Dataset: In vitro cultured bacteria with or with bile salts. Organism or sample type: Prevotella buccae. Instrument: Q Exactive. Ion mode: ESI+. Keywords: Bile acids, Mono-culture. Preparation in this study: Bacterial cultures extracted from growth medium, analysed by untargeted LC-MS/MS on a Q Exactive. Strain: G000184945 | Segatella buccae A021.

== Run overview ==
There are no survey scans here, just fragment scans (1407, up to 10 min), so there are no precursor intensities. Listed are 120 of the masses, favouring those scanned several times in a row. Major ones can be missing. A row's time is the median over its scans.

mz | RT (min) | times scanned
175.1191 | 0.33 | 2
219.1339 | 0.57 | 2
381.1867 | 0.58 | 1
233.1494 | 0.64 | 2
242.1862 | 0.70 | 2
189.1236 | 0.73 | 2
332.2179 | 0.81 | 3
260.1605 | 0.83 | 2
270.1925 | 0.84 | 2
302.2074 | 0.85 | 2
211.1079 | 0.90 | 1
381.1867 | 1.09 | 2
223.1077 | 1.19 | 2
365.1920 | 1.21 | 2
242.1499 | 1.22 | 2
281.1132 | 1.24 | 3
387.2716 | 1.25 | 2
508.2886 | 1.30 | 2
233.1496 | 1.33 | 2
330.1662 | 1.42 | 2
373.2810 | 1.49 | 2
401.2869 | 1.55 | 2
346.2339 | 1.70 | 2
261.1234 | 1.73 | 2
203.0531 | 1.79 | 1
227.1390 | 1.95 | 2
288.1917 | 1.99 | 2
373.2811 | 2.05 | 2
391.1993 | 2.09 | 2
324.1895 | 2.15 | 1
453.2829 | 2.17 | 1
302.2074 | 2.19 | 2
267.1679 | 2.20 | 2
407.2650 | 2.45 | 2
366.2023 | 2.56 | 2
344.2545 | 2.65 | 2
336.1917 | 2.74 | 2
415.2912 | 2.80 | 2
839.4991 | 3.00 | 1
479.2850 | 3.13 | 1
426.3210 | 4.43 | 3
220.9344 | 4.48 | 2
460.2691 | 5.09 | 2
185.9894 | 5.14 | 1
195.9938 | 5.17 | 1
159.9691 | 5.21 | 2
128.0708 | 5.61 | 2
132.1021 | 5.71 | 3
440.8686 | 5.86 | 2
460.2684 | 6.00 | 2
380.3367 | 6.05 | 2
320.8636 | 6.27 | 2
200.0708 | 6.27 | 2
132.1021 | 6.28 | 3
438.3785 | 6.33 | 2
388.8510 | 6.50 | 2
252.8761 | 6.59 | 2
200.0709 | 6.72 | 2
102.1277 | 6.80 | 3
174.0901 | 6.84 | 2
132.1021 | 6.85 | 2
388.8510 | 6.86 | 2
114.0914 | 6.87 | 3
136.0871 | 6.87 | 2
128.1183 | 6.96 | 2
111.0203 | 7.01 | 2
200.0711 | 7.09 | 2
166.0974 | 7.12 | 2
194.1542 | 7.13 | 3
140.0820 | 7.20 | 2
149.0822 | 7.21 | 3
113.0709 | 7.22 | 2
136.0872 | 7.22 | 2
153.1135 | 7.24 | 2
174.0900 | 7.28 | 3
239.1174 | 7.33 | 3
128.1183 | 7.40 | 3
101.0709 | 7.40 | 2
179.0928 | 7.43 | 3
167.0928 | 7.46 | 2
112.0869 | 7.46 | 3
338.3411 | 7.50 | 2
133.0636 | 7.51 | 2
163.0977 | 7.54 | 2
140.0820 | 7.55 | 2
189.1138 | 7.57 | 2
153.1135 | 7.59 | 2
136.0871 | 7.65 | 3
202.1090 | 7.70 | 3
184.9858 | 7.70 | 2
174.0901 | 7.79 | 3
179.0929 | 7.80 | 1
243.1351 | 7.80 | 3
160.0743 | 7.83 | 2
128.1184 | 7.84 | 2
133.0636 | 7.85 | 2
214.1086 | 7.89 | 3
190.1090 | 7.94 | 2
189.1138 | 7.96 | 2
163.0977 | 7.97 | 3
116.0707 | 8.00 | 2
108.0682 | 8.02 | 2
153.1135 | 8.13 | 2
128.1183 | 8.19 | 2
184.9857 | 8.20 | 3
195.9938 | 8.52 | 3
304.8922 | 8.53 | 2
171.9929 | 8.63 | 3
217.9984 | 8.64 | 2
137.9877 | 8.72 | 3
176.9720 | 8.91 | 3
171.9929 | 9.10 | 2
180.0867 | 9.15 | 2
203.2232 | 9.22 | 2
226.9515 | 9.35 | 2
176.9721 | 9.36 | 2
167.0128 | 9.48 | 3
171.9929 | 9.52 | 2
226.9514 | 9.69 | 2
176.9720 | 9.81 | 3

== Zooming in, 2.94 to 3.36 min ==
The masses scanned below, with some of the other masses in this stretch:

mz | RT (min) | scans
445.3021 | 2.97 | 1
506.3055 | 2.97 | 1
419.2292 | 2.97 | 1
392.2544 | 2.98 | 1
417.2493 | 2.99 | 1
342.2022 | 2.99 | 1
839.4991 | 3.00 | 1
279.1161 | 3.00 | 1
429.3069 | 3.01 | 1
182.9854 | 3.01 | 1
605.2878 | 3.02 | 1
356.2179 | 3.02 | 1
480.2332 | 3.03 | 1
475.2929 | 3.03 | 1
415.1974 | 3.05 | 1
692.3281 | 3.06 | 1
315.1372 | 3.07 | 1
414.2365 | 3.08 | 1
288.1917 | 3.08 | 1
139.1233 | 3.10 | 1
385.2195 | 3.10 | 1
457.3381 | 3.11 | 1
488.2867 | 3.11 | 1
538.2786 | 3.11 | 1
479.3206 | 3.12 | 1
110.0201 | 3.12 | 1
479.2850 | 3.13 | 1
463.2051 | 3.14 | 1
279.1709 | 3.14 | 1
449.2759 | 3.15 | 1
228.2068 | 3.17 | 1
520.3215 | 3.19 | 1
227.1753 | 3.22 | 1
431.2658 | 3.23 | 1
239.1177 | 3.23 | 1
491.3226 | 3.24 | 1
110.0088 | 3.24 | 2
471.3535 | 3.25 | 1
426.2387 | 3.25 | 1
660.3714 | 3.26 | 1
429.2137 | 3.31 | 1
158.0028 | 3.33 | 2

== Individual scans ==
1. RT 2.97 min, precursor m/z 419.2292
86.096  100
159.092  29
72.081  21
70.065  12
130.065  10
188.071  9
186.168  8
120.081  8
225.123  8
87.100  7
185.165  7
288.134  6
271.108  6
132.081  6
[M+H]+ of C21H30N4O5; a weak lead is CCC(C)C(NC(=O)C(NC(=O)C(N)Cc1c[nH]c2ccccc12)C(C)O)C(=O)O or something close to it. Confidence 0.50.
Peak formulas, by exact mass:
288.134 = C15H18N3O3+
271.108 = C15H15N2O3+
225.123 = C11H17N2O3+
188.071 = C11H10NO2+
185.165 = C10H21N2O+
159.092 = C10H11N2+
132.081 = C9H10N+
130.065 = C9H8N+
120.081 = C8H10N+
86.096 = C5H12N+
72.081 = C4H10N+
70.065 = C4H8N+

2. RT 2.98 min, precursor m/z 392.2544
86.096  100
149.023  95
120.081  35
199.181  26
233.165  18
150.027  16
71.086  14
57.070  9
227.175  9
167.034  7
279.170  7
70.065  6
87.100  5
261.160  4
[M+H]+ of C21H33N3O4; a weak lead is Leu-Leu-Phe, CC(C)CC(N)C(=O)NC(CC(C)C)C(=O)NC(Cc1ccccc1)C(=O)O or something close to it. Confidence 0.52.
Peak formulas, by exact mass:
279.170 = C15H23N2O3+
261.160 = C15H21N2O2+
233.165 = C14H21N2O+
227.175 = C12H23N2O2+
199.181 = C11H23N2O+
167.034 = C8H7O4+
149.023 = C8H5O3+
120.081 = C8H10N+
86.096 = C5H12N+
71.086 = C5H11+
70.065 = C4H8N+
57.070 = C4H9+
Ranked candidates for C21H33N3O4 [M+H]+:
Leu-Leu-Phe, CC(C)CC(N)C(=O)NC(CC(C)C)C(=O)NC(Cc1ccccc1)C(=O)O, p=0.23
Leu-Ile-Phe, CCC(C)C(NC(=O)C(N)CC(C)C)C(=O)NC(Cc1ccccc1)C(=O)O, p=0.10
Ile-Leu-Phe, CCC(C)C(N)C(=O)NC(CC(C)C)C(=O)NC(Cc1ccccc1)C(=O)O, p=0.06
Ile-Ile-Phe, CCC(C)C(N)C(=O)NC(C(=O)NC(Cc1ccccc1)C(=O)O)C(C)CC, p=0.06
something else, p=0.55

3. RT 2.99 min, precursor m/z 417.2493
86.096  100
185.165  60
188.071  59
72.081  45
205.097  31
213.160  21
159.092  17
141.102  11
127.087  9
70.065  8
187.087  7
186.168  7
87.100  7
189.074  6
[M+H]+ of C22H32N4O4; a weak lead is CC(C)CC(NC(=O)C(N)C(C)C)C(=O)NC(Cc1c[nH]c2ccccc12)C(=O)O or something close to it. Confidence 0.52. Likely class: Polypeptides.
Peak formulas, by exact mass:
213.160 = C11H21N2O2+
205.097 = C11H13N2O2+
188.071 = C11H10NO2+
187.087 = C11H11N2O+
185.165 = C10H21N2O+
159.092 = C10H11N2+
141.102 = C7H13N2O+
127.087 = C6H11N2O+
86.096 = C5H12N+
72.081 = C4H10N+
70.065 = C4H8N+
Ranked candidates for C22H32N4O4 [M+H]+:
CC(C)CC(NC(=O)C(N)C(C)C)C(=O)NC(Cc1c[nH]c2ccccc12)C(=O)O, p=0.14
CCC(C)C(NC(=O)C(N)C(C)C)C(=O)NC(Cc1c[nH]c2ccccc12)C(=O)O, p=0.05
something else, p=0.81

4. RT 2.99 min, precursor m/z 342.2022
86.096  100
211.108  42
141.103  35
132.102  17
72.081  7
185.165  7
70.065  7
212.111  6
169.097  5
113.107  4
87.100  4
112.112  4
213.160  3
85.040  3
Tentative composition C16H28N3O5+. Confidence 0.82.
Peak formulas, by exact mass:
211.108 = C10H15N2O3+
185.165 = C10H21N2O+
169.097 = C8H13N2O2+
141.103 = C7H13N2O+
132.102 = C6H14NO2+
113.107 = C6H13N2+
86.096 = C5H12N+
72.081 = C4H10N+
70.065 = C4H8N+

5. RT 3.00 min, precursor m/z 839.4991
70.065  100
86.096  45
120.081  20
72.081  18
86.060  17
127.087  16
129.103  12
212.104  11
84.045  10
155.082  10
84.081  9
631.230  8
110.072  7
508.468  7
Small ions: 155.082 C7H11N2O2+, 129.103 C6H13N2O+, 127.087 C6H11N2O+, 120.081 C8H10N+, 110.072 C5H8N3+, 86.096 C5H12N+, 86.060 C4H8NO+, 84.081 C5H10N+, 84.045 C4H6NO+, 72.081 C4H10N+, 70.065 C4H8N+. Possible markers: 120.081 (phenylalanine immonium), 86.096 (leucine or isoleucine immonium), 70.065 (proline immonium). No formula scored well. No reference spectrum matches.

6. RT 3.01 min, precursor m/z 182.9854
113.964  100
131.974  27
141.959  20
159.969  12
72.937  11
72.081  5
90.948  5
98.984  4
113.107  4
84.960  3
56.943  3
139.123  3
Reads as inorganic or metal-containing ion. Confidence 0.80.

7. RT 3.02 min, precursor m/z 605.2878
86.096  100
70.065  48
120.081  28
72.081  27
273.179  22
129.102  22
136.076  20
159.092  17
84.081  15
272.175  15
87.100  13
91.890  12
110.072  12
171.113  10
Small ions: 159.092 C10H11N2+, 136.076 C8H10NO+, 129.102 C6H13N2O+, 120.081 C8H10N+, 110.072 C5H8N3+, 86.096 C5H12N+, 84.081 C5H10N+, 72.081 C4H10N+, 70.065 C4H8N+. Possible markers: 159.092 (tryptophan immonium), 136.076 (tyrosine immonium), 120.081 (phenylalanine immonium). No formula scored well. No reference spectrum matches.

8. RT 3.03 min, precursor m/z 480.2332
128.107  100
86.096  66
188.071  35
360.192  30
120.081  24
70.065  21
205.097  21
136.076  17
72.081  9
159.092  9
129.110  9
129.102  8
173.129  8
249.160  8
C23H34N3O8+; most likely C23H33N3O8 as [M+H]+. No structure assigned. Confidence 0.80.
Peak formulas, by exact mass:
360.192 = C19H26N3O4+
249.160 = C14H21N2O2+
205.097 = C11H13N2O2+
188.071 = C11H10NO2+
173.129 = C8H17N2O2+
159.092 = C10H11N2+
136.076 = C8H10NO+
129.102 = C6H13N2O+
128.107 = C7H14NO+
120.081 = C8H10N+
86.096 = C5H12N+
72.081 = C4H10N+
70.065 = C4H8N+

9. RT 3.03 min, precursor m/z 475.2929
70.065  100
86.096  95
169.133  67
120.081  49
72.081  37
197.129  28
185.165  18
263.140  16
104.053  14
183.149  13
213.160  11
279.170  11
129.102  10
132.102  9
C25H39N4O5+; most likely C25H38N4O5 as [M+H]+. No structure assigned. A better scan would help confirm this. Confidence 0.75.
Peak formulas, by exact mass:
279.170 = C15H23N2O3+
263.140 = C14H19N2O3+
213.160 = C11H21N2O2+
197.129 = C10H17N2O2+
185.165 = C10H21N2O+
183.149 = C10H19N2O+
169.133 = C9H17N2O+
132.102 = C6H14NO2+
129.102 = C6H13N2O+
120.081 = C8H10N+
86.096 = C5H12N+
72.081 = C4H10N+
70.065 = C4H8N+
Ranked candidates for C25H38N4O5 [M+H]+:
CCC(C)C(NC(=O)C1CCCN1C(=O)C(Cc1ccccc1)NC(=O)C(N)C(C)C)C(=O)O (in silico), p=0.10
CC(C)CC(NC(=O)C1CCCN1C(=O)C(Cc1ccccc1)NC(=O)C(N)C(C)C)C(=O)O (in silico), p=0.04
something else, p=0.86

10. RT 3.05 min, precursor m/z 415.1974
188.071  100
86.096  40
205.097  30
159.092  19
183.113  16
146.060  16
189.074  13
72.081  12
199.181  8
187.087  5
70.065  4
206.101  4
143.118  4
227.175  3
C21H27N4O5+; most likely C21H26N4O5 as [M+H]+. No structure assigned. Confidence 0.85. Likely class: Carboxylic acids and derivatives.
Peak formulas, by exact mass:
205.097 = C11H13N2O2+
188.071 = C11H10NO2+
187.087 = C11H11N2O+
183.113 = C9H15N2O2+
159.092 = C10H11N2+
146.060 = C9H8NO+
143.118 = C7H15N2O+
86.096 = C5H12N+
72.081 = C4H10N+
70.065 = C4H8N+
Ranked candidates for C21H26N4O5 [M+H]+:
CC(C)C(NC(=O)C1CCC(=O)N1)C(=O)NC(Cc1c[nH]c2ccccc12)C(=O)O (in silico), p=0.14
something else, p=0.86

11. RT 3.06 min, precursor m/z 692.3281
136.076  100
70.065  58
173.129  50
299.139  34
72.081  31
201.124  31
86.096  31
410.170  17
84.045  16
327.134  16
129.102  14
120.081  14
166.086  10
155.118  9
Small ions: 173.129 C8H17N2O2+, 155.118 C8H15N2O+, 136.076 C8H10NO+, 129.102 C6H13N2O+, 120.081 C8H10N+, 86.096 C5H12N+, 84.045 C4H6NO+, 72.081 C4H10N+, 70.065 C4H8N+. Possible markers: 136.076 (tyrosine immonium), 86.096 (leucine or isoleucine immonium), 84.045 (glutamate or glutamine fragment). No formula scored well. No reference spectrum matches.

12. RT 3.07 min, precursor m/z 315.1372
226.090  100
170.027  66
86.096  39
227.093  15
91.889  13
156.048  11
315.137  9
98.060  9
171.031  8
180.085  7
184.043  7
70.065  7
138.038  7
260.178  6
Small ions: 98.060 C5H8NO+, 86.096 C5H12N+, 70.065 C4H8N+. Possible markers: 86.096 (leucine or isoleucine immonium). Ranked ion formulas (unconfirmed): C14H23N2O4S+ 0.41. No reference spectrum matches.

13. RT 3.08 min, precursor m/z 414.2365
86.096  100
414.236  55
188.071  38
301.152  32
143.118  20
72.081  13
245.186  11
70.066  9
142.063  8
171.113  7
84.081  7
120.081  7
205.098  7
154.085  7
Tentative composition C21H33N3NaO4+. Confidence 0.52.
Peak formulas, by exact mass:
414.236 = C21H33N3NaO4+ (precursor)
301.152 = C15H22N2NaO3+
245.186 = C12H25N2O3+
205.098 = C11H13N2O2+
188.071 = C11H10NO2+
171.113 = C8H15N2O2+
154.085 = C6H13NNaO2+
143.118 = C7H15N2O+
142.063 = C8H9NNa+
120.081 = C8H10N+
86.096 = C5H12N+
84.081 = C5H10N+
72.081 = C4H10N+
70.066 = C4H8N+

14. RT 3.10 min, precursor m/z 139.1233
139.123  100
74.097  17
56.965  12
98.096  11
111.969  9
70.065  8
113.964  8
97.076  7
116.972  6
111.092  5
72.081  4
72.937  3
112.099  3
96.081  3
Tentative composition C8H15N2+. The call may need more than this one scan. Confidence 0.73.
Peak formulas, by exact mass:
139.123 = C8H15N2+ (precursor)
111.092 = C6H11N2+
98.096 = C6H12N+
97.076 = C5H9N2+
96.081 = C6H10N+
74.097 = C4H12N+
72.081 = C4H10N+
70.065 = C4H8N+

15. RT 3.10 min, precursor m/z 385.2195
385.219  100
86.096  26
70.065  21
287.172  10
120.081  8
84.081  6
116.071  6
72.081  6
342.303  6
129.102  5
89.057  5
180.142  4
Small ions: 129.102 C6H13N2O+, 120.081 C8H10N+, 116.071 C5H10NO2+, 86.096 C5H12N+, 84.081 C5H10N+, 72.081 C4H10N+, 70.065 C4H8N+. Possible markers: 120.081 (phenylalanine immonium), 86.096 (leucine or isoleucine immonium), 84.081 (lysine or pipecolate immonium). Ranked ion formulas (unconfirmed): C16H29N6O5+ 0.30. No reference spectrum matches.

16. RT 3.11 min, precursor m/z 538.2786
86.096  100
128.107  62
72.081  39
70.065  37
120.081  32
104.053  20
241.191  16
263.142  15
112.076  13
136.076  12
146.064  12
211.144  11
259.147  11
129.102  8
Small ions: 136.076 C8H10NO+, 129.102 C6H13N2O+, 128.107 C7H14NO+, 120.081 C8H10N+, 112.076 C6H10NO+, 86.096 C5H12N+, 72.081 C4H10N+, 70.065 C4H8N+. Possible markers: 120.081 (phenylalanine immonium), 86.096 (leucine or isoleucine immonium), 70.065 (proline immonium). No formula scored well. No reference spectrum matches.

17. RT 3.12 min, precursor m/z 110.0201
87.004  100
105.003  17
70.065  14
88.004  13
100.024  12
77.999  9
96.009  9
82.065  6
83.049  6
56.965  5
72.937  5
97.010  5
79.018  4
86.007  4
Reads as inorganic or metal-containing ion. Confidence 0.91.

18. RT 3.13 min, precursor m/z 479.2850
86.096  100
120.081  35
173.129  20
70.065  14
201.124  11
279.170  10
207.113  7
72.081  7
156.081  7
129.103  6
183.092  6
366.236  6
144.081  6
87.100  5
C24H39N4O6+; most likely C24H38N4O6 as [M+H]+. No structure assigned. Confidence 0.90. Likely class: Polypeptides.
Peak formulas, by exact mass:
279.170 = C15H23N2O3+
207.113 = C11H15N2O2+
201.124 = C9H17N2O3+
183.092 = C12H11N2+
173.129 = C8H17N2O2+
156.081 = C11H10N+
144.081 = C10H10N+
129.103 = C6H13N2O+
120.081 = C8H10N+
86.096 = C5H12N+
72.081 = C4H10N+
70.065 = C4H8N+

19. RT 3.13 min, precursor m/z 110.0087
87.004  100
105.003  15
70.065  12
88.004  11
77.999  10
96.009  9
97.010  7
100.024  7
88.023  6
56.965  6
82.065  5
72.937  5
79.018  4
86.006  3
Probably not a sample metabolite as such: magnesium adduct ion, MgC3H4NO2+. Confidence 0.94.

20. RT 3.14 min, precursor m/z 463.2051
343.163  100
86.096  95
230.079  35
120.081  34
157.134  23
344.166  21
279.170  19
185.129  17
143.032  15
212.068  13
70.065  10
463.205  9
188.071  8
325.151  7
Tentative composition C23H31N2O8+. Another ion of the same compound would help confirm this. Confidence 0.67.
Peak formulas, by exact mass:
463.205 = C23H31N2O8+ (precursor)
343.163 = C16H25NO7+•
279.170 = C15H23N2O3+
230.079 = C10H14O6+•
212.068 = C10H12O5+•
188.071 = C11H10NO2+
185.129 = C9H17N2O2+
157.134 = C8H17N2O+
120.081 = C8H10N+
86.096 = C5H12N+
70.065 = C4H8N+

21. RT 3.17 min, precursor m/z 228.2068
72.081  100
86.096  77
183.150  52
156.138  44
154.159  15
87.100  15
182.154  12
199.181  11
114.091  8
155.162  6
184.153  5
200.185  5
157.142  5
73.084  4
Composition C12H26N3O+; not identified further. A better scan would help confirm this. Confidence 0.94.
Peak formulas, by exact mass:
199.181 = C11H23N2O+
183.150 = C10H19N2O+
182.154 = C11H20NO+
156.138 = C9H18NO+
154.159 = C10H20N+
114.091 = C6H12NO+
86.096 = C5H12N+
72.081 = C4H10N+

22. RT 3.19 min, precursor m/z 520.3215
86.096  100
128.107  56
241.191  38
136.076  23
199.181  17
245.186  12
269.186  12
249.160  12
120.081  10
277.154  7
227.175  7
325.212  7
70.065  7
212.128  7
Small ions: 136.076 C8H10NO+, 128.107 C7H14NO+, 120.081 C8H10N+, 86.096 C5H12N+, 70.065 C4H8N+. Possible markers: 136.076 (tyrosine immonium), 86.096 (leucine or isoleucine immonium). No formula scored well. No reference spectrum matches.

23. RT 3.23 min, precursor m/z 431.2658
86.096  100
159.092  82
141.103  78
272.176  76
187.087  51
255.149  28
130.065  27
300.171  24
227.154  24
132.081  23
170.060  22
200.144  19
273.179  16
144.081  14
[M+H]+ of C23H34N4O4; a weak lead is CCC(C)C(NC(=O)C(N)Cc1c[nH]c2ccccc12)C(=O)NC(CC(C)C)C(=O)O or something close to it. Confidence 0.52.
Peak formulas, by exact mass:
300.171 = C17H22N3O2+
272.176 = C16H22N3O+
255.149 = C16H19N2O+
227.154 = C15H19N2+
200.144 = C14H18N+
187.087 = C11H11N2O+
170.060 = C11H8NO+
159.092 = C10H11N2+
144.081 = C10H10N+
141.103 = C7H13N2O+
132.081 = C9H10N+
130.065 = C9H8N+
86.096 = C5H12N+
Ranked candidates for C23H34N4O4 [M+H]+:
CCC(C)C(NC(=O)C(N)Cc1c[nH]c2ccccc12)C(=O)NC(CC(C)C)C(=O)O, p=0.12
CCC(C)C(NC(=O)C(CC(C)C)NC(=O)C(N)Cc1c[nH]c2ccccc12)C(=O)O, p=0.11
CCC(C)C(NC(=O)C(NC(=O)C(N)Cc1c[nH]c2ccccc12)C(C)CC)C(=O)O, p=0.09
CC(C)CC(NC(=O)C(CC(C)C)NC(=O)C(N)Cc1c[nH]c2ccccc12)C(=O)O, p=0.09
something else, p=0.59

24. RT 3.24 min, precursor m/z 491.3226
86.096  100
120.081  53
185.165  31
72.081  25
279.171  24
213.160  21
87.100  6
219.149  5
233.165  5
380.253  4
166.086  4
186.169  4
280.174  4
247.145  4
[M+H]+ of C26H42N4O5; a weak lead is CC(C)CC(N)C(=O)NC(CC(C)C)C(=O)NC(C(=O)NC(Cc1ccccc1)C(=O)O)C(C)C or something close to it. Confidence 0.53. Likely class: Polypeptides.
Peak formulas, by exact mass:
279.171 = C15H23N2O3+
233.165 = C14H21N2O+
219.149 = C13H19N2O+
213.160 = C11H21N2O2+
185.165 = C10H21N2O+
166.086 = C9H12NO2+
120.081 = C8H10N+
86.096 = C5H12N+
72.081 = C4H10N+

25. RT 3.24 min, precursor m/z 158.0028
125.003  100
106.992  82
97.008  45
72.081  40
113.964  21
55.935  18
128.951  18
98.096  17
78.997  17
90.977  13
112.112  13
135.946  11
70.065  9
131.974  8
No formula scored well. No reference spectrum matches.

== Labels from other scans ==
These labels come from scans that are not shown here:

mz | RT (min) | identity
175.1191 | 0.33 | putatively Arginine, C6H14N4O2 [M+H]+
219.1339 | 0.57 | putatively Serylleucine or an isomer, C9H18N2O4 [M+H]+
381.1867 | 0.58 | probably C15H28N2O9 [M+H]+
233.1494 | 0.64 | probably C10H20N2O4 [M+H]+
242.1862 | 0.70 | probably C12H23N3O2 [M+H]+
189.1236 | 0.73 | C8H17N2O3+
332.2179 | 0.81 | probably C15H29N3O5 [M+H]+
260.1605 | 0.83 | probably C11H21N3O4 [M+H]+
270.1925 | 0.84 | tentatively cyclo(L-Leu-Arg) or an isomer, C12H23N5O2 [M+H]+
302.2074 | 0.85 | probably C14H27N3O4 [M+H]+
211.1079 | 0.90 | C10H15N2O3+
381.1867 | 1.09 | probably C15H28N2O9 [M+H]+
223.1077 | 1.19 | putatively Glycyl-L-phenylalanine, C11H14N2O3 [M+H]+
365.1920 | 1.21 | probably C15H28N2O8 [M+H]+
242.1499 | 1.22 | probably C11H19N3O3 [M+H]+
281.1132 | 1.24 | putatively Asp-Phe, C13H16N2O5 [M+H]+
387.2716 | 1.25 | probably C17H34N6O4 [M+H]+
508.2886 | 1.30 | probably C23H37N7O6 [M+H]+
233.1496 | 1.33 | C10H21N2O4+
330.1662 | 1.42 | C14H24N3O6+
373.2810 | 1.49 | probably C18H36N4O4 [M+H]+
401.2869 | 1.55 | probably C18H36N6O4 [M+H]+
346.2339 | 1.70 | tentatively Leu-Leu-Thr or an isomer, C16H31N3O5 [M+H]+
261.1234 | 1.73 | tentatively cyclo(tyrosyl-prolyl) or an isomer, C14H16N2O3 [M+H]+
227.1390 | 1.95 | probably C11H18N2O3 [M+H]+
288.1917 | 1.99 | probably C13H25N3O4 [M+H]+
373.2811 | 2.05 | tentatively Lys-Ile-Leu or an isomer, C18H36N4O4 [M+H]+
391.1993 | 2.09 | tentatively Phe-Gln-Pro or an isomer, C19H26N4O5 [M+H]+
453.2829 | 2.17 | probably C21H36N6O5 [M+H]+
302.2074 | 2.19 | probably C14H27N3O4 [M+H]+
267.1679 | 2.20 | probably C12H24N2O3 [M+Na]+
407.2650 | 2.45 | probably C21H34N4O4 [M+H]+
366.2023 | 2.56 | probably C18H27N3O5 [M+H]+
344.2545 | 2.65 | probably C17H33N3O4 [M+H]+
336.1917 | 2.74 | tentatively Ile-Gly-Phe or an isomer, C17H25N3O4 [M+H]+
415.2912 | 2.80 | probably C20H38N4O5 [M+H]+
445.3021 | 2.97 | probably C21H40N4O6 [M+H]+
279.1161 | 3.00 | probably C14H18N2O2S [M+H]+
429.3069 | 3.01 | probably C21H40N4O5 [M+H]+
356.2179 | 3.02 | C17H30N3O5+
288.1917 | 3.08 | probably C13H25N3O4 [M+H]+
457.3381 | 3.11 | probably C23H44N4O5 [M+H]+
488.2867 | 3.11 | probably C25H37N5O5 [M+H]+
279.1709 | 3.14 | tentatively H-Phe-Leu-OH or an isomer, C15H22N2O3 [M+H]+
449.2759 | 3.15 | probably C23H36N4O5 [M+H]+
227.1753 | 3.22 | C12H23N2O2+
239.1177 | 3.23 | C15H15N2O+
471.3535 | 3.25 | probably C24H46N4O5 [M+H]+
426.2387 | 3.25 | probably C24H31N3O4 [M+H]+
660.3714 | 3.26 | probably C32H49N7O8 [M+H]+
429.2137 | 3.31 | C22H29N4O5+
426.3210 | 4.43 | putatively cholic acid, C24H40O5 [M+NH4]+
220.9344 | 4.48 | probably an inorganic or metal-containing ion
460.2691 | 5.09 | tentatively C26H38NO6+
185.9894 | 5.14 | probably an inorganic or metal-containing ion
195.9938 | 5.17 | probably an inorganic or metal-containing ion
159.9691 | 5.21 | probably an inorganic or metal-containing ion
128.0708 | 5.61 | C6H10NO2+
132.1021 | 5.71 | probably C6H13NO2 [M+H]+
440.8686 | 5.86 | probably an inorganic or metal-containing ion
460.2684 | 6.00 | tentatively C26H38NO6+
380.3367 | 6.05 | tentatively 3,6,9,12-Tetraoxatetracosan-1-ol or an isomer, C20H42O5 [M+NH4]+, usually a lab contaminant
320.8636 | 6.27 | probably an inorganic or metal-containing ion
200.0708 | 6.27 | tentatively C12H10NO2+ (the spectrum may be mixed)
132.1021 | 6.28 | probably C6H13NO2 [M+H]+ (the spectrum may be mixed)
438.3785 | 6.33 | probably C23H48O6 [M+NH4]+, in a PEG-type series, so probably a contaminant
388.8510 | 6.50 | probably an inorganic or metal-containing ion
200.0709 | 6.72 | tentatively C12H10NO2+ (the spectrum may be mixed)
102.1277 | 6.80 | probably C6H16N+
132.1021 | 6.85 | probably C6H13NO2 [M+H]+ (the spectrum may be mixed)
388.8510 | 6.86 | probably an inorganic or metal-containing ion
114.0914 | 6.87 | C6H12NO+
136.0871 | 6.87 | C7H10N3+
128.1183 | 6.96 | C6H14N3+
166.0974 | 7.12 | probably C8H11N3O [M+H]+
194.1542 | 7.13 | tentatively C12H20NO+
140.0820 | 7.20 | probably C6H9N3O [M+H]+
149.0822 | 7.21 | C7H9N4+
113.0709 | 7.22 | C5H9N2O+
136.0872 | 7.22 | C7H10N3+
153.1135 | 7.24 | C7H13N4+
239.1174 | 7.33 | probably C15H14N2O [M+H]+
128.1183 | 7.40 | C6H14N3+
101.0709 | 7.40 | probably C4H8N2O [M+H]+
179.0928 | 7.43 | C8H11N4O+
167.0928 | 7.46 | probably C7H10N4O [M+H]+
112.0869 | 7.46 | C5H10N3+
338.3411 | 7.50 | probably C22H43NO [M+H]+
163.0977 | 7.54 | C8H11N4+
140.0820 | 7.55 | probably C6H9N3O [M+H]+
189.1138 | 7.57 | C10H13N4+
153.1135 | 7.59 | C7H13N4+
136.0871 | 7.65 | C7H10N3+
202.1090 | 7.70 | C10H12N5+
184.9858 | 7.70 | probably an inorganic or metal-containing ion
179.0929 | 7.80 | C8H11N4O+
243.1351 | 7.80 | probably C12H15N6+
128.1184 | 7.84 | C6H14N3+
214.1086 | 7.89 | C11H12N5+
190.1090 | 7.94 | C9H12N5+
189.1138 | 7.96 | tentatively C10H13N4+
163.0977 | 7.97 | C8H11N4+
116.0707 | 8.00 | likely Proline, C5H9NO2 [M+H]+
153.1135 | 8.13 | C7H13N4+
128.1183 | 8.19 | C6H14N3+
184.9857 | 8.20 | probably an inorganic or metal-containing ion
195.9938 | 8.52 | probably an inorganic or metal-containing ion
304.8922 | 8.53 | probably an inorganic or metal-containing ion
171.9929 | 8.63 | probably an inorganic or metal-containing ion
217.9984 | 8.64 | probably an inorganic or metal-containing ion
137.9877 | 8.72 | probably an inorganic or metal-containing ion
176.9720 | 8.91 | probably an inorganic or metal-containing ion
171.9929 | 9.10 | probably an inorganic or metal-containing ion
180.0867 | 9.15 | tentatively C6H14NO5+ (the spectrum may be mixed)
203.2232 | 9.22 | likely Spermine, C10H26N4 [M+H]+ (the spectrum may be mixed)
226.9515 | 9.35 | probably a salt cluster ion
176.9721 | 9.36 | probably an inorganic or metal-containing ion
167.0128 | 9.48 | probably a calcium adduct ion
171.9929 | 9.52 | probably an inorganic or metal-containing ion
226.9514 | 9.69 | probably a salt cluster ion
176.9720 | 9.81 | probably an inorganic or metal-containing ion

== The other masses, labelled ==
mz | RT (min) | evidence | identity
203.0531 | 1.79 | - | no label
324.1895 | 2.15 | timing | probably [M+Na]+ of the molecule that gives 302.2074 (C14H27N3O4)
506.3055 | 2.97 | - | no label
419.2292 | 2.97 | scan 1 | tentatively CCC(C)C(NC(=O)C(NC(=O)C(N)Cc1c[nH]c2ccccc12)C(C)O)C(=O)O or an isomer, C21H30N4O5 [M+H]+
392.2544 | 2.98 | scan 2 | tentatively Leu-Leu-Phe or an isomer, C21H33N3O4 [M+H]+
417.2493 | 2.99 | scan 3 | tentatively CC(C)CC(NC(=O)C(N)C(C)C)C(=O)NC(Cc1c[nH]c2ccccc12)C(=O)O or an isomer, C22H32N4O4 [M+H]+
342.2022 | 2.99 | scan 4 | tentatively C16H28N3O5+
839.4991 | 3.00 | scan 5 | no label
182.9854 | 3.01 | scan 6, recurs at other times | probably an inorganic or metal-containing ion (perhaps background, or a peak's tail)
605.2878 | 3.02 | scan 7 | no label
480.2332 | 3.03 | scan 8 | probably C23H33N3O8 [M+H]+
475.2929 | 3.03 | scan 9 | probably C25H38N4O5 [M+H]+
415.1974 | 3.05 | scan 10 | probably C21H26N4O5 [M+H]+
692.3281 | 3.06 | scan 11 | no label
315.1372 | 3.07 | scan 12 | no label
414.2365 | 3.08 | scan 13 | tentatively C21H33N3NaO4+
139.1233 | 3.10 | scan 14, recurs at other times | tentatively C8H15N2+ (perhaps background, or a peak's tail)
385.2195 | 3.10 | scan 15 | no label
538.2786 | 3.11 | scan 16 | no label
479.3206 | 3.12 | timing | probably [M+Na]+ of the molecule that gives 457.3381 (C23H44N4O5)
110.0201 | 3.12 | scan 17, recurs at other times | probably an inorganic or metal-containing ion (perhaps background, or a peak's tail)
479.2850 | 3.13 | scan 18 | probably C24H38N4O6 [M+H]+
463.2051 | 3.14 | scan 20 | tentatively C23H31N2O8+
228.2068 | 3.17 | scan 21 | probably C12H26N3O+
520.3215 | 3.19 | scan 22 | no label
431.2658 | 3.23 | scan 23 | tentatively CCC(C)C(NC(=O)C(N)Cc1c[nH]c2ccccc12)C(=O)NC(CC(C)C)C(=O)O or an isomer, C23H34N4O4 [M+H]+
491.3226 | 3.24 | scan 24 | tentatively CC(C)CC(N)C(=O)NC(CC(C)C)C(=O)NC(C(=O)NC(Cc1ccccc1)C(=O)O)C(C)C or an isomer, C26H42N4O5 [M+H]+
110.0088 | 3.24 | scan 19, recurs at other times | probably a magnesium adduct ion (perhaps background, or a peak's tail)
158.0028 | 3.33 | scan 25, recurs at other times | no label (perhaps background, or a peak's tail)
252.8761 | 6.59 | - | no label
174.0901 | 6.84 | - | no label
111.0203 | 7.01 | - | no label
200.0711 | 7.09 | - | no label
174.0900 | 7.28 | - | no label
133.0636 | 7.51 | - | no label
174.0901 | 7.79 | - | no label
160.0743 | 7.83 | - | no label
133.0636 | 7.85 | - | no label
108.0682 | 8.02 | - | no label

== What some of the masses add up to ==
- At 2.19 min, 2 masses probably come from one molecule, C14H27N3O4: 302.2074 [M+H]+ and 324.1895 [M+Na]+.
- At 3.11 min, 2 masses probably come from one molecule, C23H44N4O5: 457.3381 [M+H]+ and 479.3206 [M+Na]+.